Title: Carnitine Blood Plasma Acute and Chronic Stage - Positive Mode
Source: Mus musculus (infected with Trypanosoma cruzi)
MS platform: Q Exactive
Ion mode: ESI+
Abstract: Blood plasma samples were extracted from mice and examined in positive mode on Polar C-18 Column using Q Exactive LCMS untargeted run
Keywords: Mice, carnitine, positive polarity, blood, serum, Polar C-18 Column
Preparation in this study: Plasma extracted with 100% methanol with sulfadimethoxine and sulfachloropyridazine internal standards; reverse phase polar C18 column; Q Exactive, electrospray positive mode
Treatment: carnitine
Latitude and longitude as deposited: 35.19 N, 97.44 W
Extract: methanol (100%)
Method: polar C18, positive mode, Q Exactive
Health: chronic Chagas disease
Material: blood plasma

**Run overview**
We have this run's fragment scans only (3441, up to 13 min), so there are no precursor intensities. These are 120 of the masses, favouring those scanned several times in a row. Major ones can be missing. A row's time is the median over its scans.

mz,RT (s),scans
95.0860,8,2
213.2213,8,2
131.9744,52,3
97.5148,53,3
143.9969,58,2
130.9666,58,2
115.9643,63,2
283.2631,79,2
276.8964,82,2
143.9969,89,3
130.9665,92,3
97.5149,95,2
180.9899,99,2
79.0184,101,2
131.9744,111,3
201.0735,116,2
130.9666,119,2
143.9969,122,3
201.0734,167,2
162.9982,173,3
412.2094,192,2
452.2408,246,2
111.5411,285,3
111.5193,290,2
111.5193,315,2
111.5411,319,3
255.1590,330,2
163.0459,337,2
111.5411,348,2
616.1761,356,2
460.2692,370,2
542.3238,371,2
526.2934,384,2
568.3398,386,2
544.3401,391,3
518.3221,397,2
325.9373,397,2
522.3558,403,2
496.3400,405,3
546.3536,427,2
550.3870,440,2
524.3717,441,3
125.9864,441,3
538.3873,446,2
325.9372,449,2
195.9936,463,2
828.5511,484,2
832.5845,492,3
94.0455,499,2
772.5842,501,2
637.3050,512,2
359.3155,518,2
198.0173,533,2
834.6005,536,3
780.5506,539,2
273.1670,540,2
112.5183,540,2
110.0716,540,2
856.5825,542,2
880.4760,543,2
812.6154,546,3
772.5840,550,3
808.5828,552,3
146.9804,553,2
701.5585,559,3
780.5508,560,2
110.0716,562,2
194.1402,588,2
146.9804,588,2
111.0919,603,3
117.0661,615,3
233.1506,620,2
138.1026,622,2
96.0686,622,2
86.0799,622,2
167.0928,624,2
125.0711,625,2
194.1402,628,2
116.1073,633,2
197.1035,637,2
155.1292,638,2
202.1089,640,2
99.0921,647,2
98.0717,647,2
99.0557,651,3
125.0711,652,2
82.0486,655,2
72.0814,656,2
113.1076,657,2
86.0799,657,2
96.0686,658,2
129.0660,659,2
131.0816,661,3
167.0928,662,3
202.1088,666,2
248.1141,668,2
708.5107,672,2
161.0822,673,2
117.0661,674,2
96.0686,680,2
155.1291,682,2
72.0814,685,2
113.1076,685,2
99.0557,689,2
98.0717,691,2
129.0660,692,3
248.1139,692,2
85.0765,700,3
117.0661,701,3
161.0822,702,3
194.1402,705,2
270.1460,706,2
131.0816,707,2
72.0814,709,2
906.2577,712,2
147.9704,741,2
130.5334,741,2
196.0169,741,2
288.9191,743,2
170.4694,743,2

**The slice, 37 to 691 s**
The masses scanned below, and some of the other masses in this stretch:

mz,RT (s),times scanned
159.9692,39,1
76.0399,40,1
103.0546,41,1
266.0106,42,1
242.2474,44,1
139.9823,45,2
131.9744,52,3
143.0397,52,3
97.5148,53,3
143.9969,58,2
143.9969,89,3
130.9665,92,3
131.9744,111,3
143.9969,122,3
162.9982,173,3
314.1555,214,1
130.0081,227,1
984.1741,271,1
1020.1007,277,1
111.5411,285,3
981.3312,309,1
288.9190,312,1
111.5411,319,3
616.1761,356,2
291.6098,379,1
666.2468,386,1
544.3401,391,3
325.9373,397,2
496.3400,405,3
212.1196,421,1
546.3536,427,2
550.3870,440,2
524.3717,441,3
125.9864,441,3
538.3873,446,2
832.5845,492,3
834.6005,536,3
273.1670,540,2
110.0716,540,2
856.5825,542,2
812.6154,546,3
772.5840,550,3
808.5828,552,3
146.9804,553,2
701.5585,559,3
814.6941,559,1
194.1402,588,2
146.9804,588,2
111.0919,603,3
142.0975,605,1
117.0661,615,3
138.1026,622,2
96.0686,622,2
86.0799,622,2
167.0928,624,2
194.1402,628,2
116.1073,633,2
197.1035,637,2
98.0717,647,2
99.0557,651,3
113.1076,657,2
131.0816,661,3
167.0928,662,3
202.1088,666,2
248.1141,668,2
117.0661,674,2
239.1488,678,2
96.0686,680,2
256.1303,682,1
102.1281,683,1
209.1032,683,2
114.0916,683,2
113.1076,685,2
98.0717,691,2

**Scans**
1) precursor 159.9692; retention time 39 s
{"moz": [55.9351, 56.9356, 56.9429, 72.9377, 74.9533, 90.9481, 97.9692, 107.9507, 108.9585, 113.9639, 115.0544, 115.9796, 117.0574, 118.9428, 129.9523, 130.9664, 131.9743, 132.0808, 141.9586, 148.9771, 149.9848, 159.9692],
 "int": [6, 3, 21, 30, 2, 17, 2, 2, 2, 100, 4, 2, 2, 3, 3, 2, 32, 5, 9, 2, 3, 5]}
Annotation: Likely inorganic or metal-containing ion. Estimated probability 0.80.

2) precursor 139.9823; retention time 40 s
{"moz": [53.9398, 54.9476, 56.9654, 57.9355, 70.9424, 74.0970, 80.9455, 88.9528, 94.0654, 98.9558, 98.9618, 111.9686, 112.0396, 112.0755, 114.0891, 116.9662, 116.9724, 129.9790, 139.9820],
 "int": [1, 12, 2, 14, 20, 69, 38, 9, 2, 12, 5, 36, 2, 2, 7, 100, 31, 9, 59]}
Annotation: Likely inorganic or metal-containing ion. Estimated probability 0.80.

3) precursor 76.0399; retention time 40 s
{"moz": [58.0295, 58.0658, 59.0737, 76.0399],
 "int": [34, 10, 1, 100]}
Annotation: Best ion formula, uncertain: C2H6NO2+. Estimated probability 0.83.
Fragment ions:
  76.0399 = C2H6NO2+ precursor
  58.0295 = C2H4NO+
Candidates for C2H5NO2 [M+H]+, with the chance of each:
  Glycine, NCC(=O)O: 0.18
  2-hydroxyacetamide, NC(=O)CO: 0.10
  2-aminooxiran-2-ol, NC1(O)CO1: 0.05
  3-aminooxiran-2-ol, NC1OC1O: 0.04
  Acetohydroxamic acid, CC(=O)NO: 0.04
  not listed: 0.59

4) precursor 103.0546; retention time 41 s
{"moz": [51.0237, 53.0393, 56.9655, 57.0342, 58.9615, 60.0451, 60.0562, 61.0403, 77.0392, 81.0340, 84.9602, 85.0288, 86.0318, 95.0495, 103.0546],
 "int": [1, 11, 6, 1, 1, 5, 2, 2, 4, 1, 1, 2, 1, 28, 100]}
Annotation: Composition C8H7+; not identified further. A better scan would help confirm this.

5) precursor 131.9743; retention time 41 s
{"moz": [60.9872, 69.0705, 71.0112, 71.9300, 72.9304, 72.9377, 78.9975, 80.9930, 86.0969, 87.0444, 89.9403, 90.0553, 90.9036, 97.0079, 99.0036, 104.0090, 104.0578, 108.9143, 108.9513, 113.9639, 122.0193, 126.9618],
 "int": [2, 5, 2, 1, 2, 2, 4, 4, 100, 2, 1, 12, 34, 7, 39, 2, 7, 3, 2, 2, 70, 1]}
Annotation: No confident formula. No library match.

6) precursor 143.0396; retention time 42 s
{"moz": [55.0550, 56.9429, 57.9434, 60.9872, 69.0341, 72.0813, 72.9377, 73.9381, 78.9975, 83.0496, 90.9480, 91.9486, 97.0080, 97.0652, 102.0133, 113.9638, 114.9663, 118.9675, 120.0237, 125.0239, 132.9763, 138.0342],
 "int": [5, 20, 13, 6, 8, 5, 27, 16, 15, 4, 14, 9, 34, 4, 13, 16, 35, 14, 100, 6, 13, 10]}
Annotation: Fragments with one fitting formula: 69.0341 C4H5O+. No confident formula. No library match.

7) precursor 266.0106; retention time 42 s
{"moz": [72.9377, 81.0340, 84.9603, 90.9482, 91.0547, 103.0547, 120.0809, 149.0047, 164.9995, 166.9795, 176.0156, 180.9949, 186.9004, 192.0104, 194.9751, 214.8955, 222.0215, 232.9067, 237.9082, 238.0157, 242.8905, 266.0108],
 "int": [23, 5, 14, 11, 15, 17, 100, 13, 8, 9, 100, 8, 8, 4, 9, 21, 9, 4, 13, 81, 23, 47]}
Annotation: Probably not a sample metabolite as such: iron adduct ion, FeC10H12NO4+. A better scan would help confirm this. Estimated probability 0.72.

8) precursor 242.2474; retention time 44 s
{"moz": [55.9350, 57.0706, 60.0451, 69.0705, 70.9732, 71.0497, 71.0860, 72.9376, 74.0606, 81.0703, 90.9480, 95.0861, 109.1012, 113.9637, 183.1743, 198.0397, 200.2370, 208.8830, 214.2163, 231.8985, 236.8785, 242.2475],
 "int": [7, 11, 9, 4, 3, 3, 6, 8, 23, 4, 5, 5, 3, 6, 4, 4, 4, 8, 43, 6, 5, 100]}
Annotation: Likely formula C15H31NO ([M+H]+, ion C15H32NO+). Estimated probability 0.88.
Fragment ions:
  242.2475 = C15H32NO+ precursor
  214.2163 = C13H28NO+
  200.2370 = C13H30N+
  183.1743 = C12H23O+
  109.1012 = C8H13+
  95.0861 = C7H11+
  81.0703 = C6H9+
  74.0606 = C3H8NO+
  71.0860 = C5H11+
  71.0497 = C4H7O+
  69.0705 = C5H9+
  60.0451 = C2H6NO+
  57.0706 = C4H9+

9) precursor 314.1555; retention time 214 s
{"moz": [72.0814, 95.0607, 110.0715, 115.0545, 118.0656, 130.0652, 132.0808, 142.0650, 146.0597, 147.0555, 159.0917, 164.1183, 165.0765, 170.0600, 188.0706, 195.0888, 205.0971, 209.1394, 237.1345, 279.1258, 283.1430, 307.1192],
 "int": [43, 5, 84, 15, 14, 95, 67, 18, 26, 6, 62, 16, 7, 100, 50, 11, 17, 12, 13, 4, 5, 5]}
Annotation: Fragments with one fitting formula: 142.0650 C10H8N+, 132.0808 C9H10N+, 130.0652 C9H8N+, 118.0656 C8H8N+, 115.0545 C9H7+, 110.0715 C5H8N3+, 72.0814 C4H10N+. Often a marker: 130.0652 (indole methylene), 110.0715 (histidine immonium); isomers are possible. No confident formula. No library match.

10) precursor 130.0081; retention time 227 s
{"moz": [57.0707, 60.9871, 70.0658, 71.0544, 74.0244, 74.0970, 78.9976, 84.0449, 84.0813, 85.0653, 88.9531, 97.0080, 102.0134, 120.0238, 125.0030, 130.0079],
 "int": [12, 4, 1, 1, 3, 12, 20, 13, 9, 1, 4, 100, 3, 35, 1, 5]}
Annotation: Probably not a sample metabolite as such: aluminium adduct ion, AlC3H5NO3+. Estimated probability 0.52.

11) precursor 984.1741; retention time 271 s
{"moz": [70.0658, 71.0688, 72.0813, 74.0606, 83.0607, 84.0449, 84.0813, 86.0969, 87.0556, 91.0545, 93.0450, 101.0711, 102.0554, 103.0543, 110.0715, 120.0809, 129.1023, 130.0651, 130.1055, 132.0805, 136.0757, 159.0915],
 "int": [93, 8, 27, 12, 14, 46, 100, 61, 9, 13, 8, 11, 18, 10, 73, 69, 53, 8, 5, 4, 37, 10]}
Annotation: Fragments with one fitting formula: 159.0915 C10H11N2+, 130.0651 C9H8N+, 120.0809 C8H10N+, 110.0715 C5H8N3+, 103.0543 C8H7+, 102.0554 C4H8NO2+, 101.0711 C4H9N2O+, 93.0450 C5H5N2+, 91.0545 C7H7+, 87.0556 C3H7N2O+, 86.0969 C5H12N+, 84.0813 C5H10N+, 84.0449 C4H6NO+, 83.0607 C4H7N2+, 74.0606 C3H8NO+, 72.0813 C4H10N+, 70.0658 C4H8N+. Often a marker: 120.0809 (phenylalanine immonium), 110.0715 (histidine immonium), 86.0969 (leucine or isoleucine immonium); isomers are possible. No confident formula. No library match.

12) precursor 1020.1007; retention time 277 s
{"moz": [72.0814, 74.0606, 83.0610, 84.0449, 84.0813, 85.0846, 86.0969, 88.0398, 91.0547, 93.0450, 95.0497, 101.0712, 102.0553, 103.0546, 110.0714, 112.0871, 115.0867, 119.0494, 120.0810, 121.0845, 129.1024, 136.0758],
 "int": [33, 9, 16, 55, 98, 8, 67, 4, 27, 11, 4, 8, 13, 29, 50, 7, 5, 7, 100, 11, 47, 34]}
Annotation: Fragments with one fitting formula: 136.0758 C8H10NO+, 129.1024 C6H13N2O+, 120.0810 C8H10N+, 112.0871 C5H10N3+, 110.0714 C5H8N3+, 103.0546 C8H7+, 102.0553 C4H8NO2+, 101.0712 C4H9N2O+, 93.0450 C5H5N2+, 91.0547 C7H7+, 86.0969 C5H12N+, 84.0813 C5H10N+, 84.0449 C4H6NO+, 83.0610 C4H7N2+, 74.0606 C3H8NO+, 72.0814 C4H10N+. Often a marker: 136.0758 (tyrosine immonium), 120.0810 (phenylalanine immonium), 110.0714 (histidine immonium); isomers are possible. No confident formula. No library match.

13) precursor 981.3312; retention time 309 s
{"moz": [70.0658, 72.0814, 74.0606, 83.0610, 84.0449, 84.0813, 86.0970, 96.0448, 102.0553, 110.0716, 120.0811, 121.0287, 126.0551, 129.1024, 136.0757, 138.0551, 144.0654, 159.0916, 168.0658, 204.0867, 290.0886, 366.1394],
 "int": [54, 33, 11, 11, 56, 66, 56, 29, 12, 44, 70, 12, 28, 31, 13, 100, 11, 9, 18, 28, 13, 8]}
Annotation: Fragments with one fitting formula: 168.0658 C8H10NO3+, 159.0916 C10H11N2+, 144.0654 C6H10NO3+, 138.0551 C7H8NO2+, 129.1024 C6H13N2O+, 126.0551 C6H8NO2+, 120.0811 C8H10N+, 110.0716 C5H8N3+, 102.0553 C4H8NO2+, 96.0448 C5H6NO+, 86.0970 C5H12N+, 84.0813 C5H10N+, 84.0449 C4H6NO+, 83.0610 C4H7N2+, 74.0606 C3H8NO+, 72.0814 C4H10N+, 70.0658 C4H8N+. Often a marker: 120.0811 (phenylalanine immonium), 110.0716 (histidine immonium), 86.0970 (leucine or isoleucine immonium); isomers are possible. No confident formula. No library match.

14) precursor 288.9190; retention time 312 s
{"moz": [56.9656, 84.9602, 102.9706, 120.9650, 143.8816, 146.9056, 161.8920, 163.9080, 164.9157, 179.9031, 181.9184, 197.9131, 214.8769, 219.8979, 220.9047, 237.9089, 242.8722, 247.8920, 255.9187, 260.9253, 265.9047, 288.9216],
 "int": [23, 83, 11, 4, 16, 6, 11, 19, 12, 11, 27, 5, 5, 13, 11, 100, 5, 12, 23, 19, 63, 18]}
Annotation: Likely inorganic or metal-containing ion. Estimated probability 0.80.

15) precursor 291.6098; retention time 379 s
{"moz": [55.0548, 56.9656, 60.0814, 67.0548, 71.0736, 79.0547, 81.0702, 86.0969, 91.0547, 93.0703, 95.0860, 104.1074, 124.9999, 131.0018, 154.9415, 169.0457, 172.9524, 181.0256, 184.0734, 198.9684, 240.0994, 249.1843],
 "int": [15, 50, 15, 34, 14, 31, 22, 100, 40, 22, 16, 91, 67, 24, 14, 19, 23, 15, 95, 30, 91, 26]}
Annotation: Fragments with one fitting formula: 91.0547 C7H7+, 86.0969 C5H12N+, 81.0702 C6H9+, 79.0547 C6H7+, 67.0548 C5H7+, 60.0814 C3H10N+, 55.0548 C4H7+. Often a marker: 91.0547 (benzyl or tropylium); isomers are possible. No confident formula. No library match.

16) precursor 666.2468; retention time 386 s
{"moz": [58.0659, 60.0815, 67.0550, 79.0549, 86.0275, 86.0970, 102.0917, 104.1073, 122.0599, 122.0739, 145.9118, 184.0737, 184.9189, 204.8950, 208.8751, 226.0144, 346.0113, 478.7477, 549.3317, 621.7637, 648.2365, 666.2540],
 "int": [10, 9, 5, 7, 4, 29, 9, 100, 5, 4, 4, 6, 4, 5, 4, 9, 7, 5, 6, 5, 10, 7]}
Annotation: Formula candidates: C24H44NO20+ 0.69. Top candidate: [M+H]+ of C24H43NO20. If C24H44NO20+: assigned ions: 648.2365 C24H42NO19+, 122.0599 C7H8NO+, 104.1073 C5H14NO+, 102.0917 C5H12NO+, 86.0970 C5H12N+, 79.0549 C6H7+, 67.0550 C5H7+, 60.0815 C3H10N+, 58.0659 C3H8N+. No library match.

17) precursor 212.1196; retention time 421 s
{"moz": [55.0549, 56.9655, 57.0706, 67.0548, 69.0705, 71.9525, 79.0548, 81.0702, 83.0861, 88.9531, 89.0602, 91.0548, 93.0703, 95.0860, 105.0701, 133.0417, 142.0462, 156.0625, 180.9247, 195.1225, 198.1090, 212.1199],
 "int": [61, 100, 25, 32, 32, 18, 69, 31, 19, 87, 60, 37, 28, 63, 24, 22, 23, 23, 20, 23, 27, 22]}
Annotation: Fragments with one fitting formula: 105.0701 C8H9+, 95.0860 C7H11+, 93.0703 C7H9+, 91.0548 C7H7+, 83.0861 C6H11+, 81.0702 C6H9+, 79.0548 C6H7+, 69.0705 C5H9+, 67.0548 C5H7+, 57.0706 C4H9+, 55.0549 C4H7+. Often a marker: 91.0548 (benzyl or tropylium); isomers are possible. No confident formula. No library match.

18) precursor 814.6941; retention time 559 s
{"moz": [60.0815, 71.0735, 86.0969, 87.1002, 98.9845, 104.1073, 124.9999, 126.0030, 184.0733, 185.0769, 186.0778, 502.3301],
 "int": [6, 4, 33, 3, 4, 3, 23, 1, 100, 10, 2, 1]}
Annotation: Fragments with one fitting formula: 86.0969 C5H12N+, 60.0815 C3H10N+. No confident formula. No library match.

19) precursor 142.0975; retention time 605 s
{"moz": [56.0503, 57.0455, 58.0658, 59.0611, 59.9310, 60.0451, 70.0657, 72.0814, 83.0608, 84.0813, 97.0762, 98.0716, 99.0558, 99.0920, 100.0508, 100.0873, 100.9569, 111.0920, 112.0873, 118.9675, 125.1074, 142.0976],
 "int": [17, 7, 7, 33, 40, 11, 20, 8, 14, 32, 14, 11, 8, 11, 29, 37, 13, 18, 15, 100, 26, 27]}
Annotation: Composition C6H12N3O+; not identified further. Estimated probability 0.93.
Fragment ions:
  142.0976 = C6H12N3O+ precursor
  112.0873 = C5H10N3+
  100.0873 = C4H10N3+
  100.0508 = C3H6N3O+
  99.0920 = C5H11N2+
  99.0558 = C4H7N2O+
  98.0716 = C4H8N3+
  97.0762 = C5H9N2+
  84.0813 = C5H10N+
  83.0608 = C4H7N2+
  72.0814 = C4H10N+
  70.0657 = C4H8N+
  60.0451 = C2H6NO+
  59.0611 = C2H7N2+
  58.0658 = C3H8N+
  57.0455 = C2H5N2+
  56.0503 = C3H6N+

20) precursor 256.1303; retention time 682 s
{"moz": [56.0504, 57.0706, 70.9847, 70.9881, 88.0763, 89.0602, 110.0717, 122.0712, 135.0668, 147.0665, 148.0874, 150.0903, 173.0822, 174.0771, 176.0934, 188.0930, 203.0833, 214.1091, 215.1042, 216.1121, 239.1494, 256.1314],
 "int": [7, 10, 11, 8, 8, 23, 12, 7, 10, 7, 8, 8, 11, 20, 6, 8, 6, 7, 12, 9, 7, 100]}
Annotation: Best ion formula, uncertain: C12H14N7+. A better scan would help confirm this. Estimated probability 0.81.
Fragment ions:
  256.1314 = C12H14N7+ precursor
  216.1121 = C10H12N6+•
  215.1042 = C10H11N6+
  214.1091 = C11H12N5+
  188.0930 = C9H10N5+
  176.0934 = C8H10N5+
  174.0771 = C8H8N5+
  173.0822 = C9H9N4+
  150.0903 = C7H10N4+•
  148.0874 = C8H10N3+
  147.0665 = C7H7N4+
  135.0668 = C6H7N4+
  122.0712 = C6H8N3+
  110.0717 = C5H8N3+
  57.0706 = C4H9+
  56.0504 = C3H6N+

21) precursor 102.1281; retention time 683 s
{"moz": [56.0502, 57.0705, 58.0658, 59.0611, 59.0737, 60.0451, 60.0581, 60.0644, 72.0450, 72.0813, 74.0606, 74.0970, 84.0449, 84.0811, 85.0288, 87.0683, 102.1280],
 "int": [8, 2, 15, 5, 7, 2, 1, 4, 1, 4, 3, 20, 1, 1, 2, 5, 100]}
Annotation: [M+H]+ of C6H15N; best candidate, uncertain: Triethylamine, CCN(CC)CC. Estimated probability 0.58. Class: Organonitrogen compounds.
Fragment ions:
  102.1280 = C6H16N+ precursor
  74.0970 = C4H12N+
  72.0813 = C4H10N+
  58.0658 = C3H8N+
  57.0705 = C4H9+
Candidates for C6H15N [M+H]+, with the chance of each:
  Triethylamine, CCN(CC)CC: 0.58
  N,N-dimethylbutylamine, CCCCN(C)C: 0.04
  hexylamine, CCCCCCN: 0.03
  not listed: 0.35

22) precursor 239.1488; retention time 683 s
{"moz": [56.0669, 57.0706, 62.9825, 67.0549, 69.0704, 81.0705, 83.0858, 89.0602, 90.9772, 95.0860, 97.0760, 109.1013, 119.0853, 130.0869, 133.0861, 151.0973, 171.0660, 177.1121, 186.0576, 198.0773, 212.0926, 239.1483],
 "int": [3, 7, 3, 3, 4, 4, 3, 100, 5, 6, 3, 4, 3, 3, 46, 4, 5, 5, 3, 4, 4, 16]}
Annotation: [M+H]+ of C10H22O6, probably pentaethylene glycol, OCCOCCOCCOCCOCCO. Estimated probability 0.88. Class: Organooxygen compounds.
Fragment ions:
  239.1483 = C10H23O6+ precursor
  177.1121 = C8H17O4+
  151.0973 = C6H15O4+
  133.0861 = C6H13O3+
  109.1013 = C8H13+
  95.0860 = C7H11+
  89.0602 = C4H9O2+
  57.0706 = C4H9+
Candidates for C10H22O6 [M+H]+, with the chance of each:
  pentaethylene glycol, OCCOCCOCCOCCOCCO: 0.88
  not listed: 0.12

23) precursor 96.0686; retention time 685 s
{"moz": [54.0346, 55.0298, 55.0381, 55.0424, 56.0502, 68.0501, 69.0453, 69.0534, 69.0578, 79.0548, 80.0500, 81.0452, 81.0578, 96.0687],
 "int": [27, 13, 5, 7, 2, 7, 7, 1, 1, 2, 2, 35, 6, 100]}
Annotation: Fragments with one fitting formula: 81.0452 C4H5N2+, 69.0453 C3H5N2+, 68.0501 C4H6N+, 55.0298 C2H3N2+, 54.0346 C3H4N+. No confident formula. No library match.

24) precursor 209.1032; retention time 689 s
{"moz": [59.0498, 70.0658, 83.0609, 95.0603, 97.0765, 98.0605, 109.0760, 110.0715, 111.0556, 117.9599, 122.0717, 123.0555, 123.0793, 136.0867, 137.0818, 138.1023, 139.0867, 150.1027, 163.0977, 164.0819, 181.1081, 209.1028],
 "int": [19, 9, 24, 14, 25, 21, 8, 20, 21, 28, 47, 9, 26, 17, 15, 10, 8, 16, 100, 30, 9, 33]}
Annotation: Likely formula C9H12N4O2 ([M+H]+, ion C9H13N4O2+). Estimated probability 0.76.
Fragment ions:
  209.1028 = C9H13N4O2+ precursor
  181.1081 = C8H13N4O+
  164.0819 = C8H10N3O+
  163.0977 = C8H11N4+
  150.1027 = C8H12N3+
  139.0867 = C7H11N2O+
  138.1023 = C7H12N3+
  137.0818 = C6H9N4+
  136.0867 = C7H10N3+
  123.0793 = C6H9N3+•
  123.0555 = C6H7N2O+
  122.0717 = C6H8N3+
  111.0556 = C5H7N2O+
  110.0715 = C5H8N3+
  109.0760 = C6H9N2+
  98.0605 = C5H8NO+
  97.0765 = C5H9N2+
  95.0603 = C5H7N2+
  83.0609 = C4H7N2+
  70.0658 = C4H8N+
  59.0498 = C3H7O+

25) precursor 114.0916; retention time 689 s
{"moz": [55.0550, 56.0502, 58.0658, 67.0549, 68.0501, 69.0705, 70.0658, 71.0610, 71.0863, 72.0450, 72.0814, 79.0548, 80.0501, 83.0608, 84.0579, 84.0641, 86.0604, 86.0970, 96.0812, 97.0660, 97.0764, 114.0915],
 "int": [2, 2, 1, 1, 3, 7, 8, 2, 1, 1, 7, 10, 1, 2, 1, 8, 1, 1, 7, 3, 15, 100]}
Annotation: Composition C6H12NO+; not identified further. Estimated probability 1.00.
Fragment ions:
  114.0915 = C6H12NO+ precursor
  97.0660 = C6H9O+
  96.0812 = C6H10N+
  86.0970 = C5H12N+
  86.0604 = C4H8NO+
  80.0501 = C5H6N+
  79.0548 = C6H7+
  72.0814 = C4H10N+
  72.0450 = C3H6NO+
  71.0863 = C5H11+
  70.0658 = C4H8N+
  69.0705 = C5H9+
  68.0501 = C4H6N+
  67.0549 = C5H7+
  58.0658 = C3H8N+
  56.0502 = C3H6N+
  55.0550 = C4H7+

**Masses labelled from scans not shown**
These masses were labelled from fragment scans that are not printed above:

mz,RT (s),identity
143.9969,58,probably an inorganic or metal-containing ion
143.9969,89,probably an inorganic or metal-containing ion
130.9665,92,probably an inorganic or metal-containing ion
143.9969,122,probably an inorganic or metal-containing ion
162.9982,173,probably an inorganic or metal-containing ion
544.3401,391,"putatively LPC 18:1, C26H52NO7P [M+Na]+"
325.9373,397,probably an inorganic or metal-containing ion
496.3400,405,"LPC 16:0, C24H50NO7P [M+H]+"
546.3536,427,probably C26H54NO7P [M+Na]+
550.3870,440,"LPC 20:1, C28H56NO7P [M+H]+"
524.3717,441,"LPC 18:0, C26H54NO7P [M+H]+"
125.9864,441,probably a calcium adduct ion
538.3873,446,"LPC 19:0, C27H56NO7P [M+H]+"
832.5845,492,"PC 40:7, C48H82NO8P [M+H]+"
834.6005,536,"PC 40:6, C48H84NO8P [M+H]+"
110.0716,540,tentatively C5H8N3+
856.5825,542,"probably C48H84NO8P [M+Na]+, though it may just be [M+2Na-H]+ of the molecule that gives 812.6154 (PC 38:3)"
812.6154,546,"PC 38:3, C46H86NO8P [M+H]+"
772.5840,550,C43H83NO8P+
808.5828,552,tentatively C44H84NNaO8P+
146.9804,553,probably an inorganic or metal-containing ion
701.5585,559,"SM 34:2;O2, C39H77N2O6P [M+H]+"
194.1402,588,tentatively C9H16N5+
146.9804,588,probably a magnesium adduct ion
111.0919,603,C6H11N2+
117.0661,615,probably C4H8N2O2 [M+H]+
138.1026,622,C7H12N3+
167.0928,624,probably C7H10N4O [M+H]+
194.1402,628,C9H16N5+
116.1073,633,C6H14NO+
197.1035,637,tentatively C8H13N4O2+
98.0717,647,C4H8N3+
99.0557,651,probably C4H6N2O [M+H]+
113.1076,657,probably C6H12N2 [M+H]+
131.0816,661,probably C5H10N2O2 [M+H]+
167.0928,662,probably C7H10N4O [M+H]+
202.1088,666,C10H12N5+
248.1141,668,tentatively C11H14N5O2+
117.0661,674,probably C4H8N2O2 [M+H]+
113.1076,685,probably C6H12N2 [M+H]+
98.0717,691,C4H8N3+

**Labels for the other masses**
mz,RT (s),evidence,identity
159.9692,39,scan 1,probably an inorganic or metal-containing ion
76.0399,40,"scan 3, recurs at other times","tentatively C2H6NO2+ (perhaps background, or a peak's tail)"
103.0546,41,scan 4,probably C8H7+
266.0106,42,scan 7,probably an iron adduct ion
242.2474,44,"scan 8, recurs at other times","probably C15H31NO [M+H]+ (perhaps background, or a peak's tail)"
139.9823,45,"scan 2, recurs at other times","probably an inorganic or metal-containing ion (perhaps background, or a peak's tail)"
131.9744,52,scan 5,not assigned
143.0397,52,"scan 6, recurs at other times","not assigned (perhaps background, or a peak's tail)"
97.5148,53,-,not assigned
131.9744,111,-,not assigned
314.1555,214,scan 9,not assigned
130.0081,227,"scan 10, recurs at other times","probably an aluminium adduct ion (perhaps background, or a peak's tail)"
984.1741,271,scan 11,not assigned
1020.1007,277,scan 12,not assigned
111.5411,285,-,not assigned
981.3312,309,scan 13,not assigned
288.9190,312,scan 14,probably an inorganic or metal-containing ion
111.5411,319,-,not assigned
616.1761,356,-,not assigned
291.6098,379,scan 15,not assigned
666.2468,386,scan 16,not assigned
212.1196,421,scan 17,not assigned
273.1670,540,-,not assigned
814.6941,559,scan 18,not assigned
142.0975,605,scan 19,C6H12N3O+
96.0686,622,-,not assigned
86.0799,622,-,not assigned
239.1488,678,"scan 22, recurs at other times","likely pentaethylene glycol, C10H22O6 [M+H]+, usually a lab contaminant (perhaps background, or a peak's tail)"
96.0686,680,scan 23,not assigned
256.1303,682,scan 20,tentatively C12H14N7+
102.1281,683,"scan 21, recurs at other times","tentatively Triethylamine, C6H15N [M+H]+, usually a lab contaminant (perhaps background, or a peak's tail)"
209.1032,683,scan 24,probably C9H12N4O2 [M+H]+
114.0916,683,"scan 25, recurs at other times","C6H12NO+ (perhaps background, or a peak's tail)"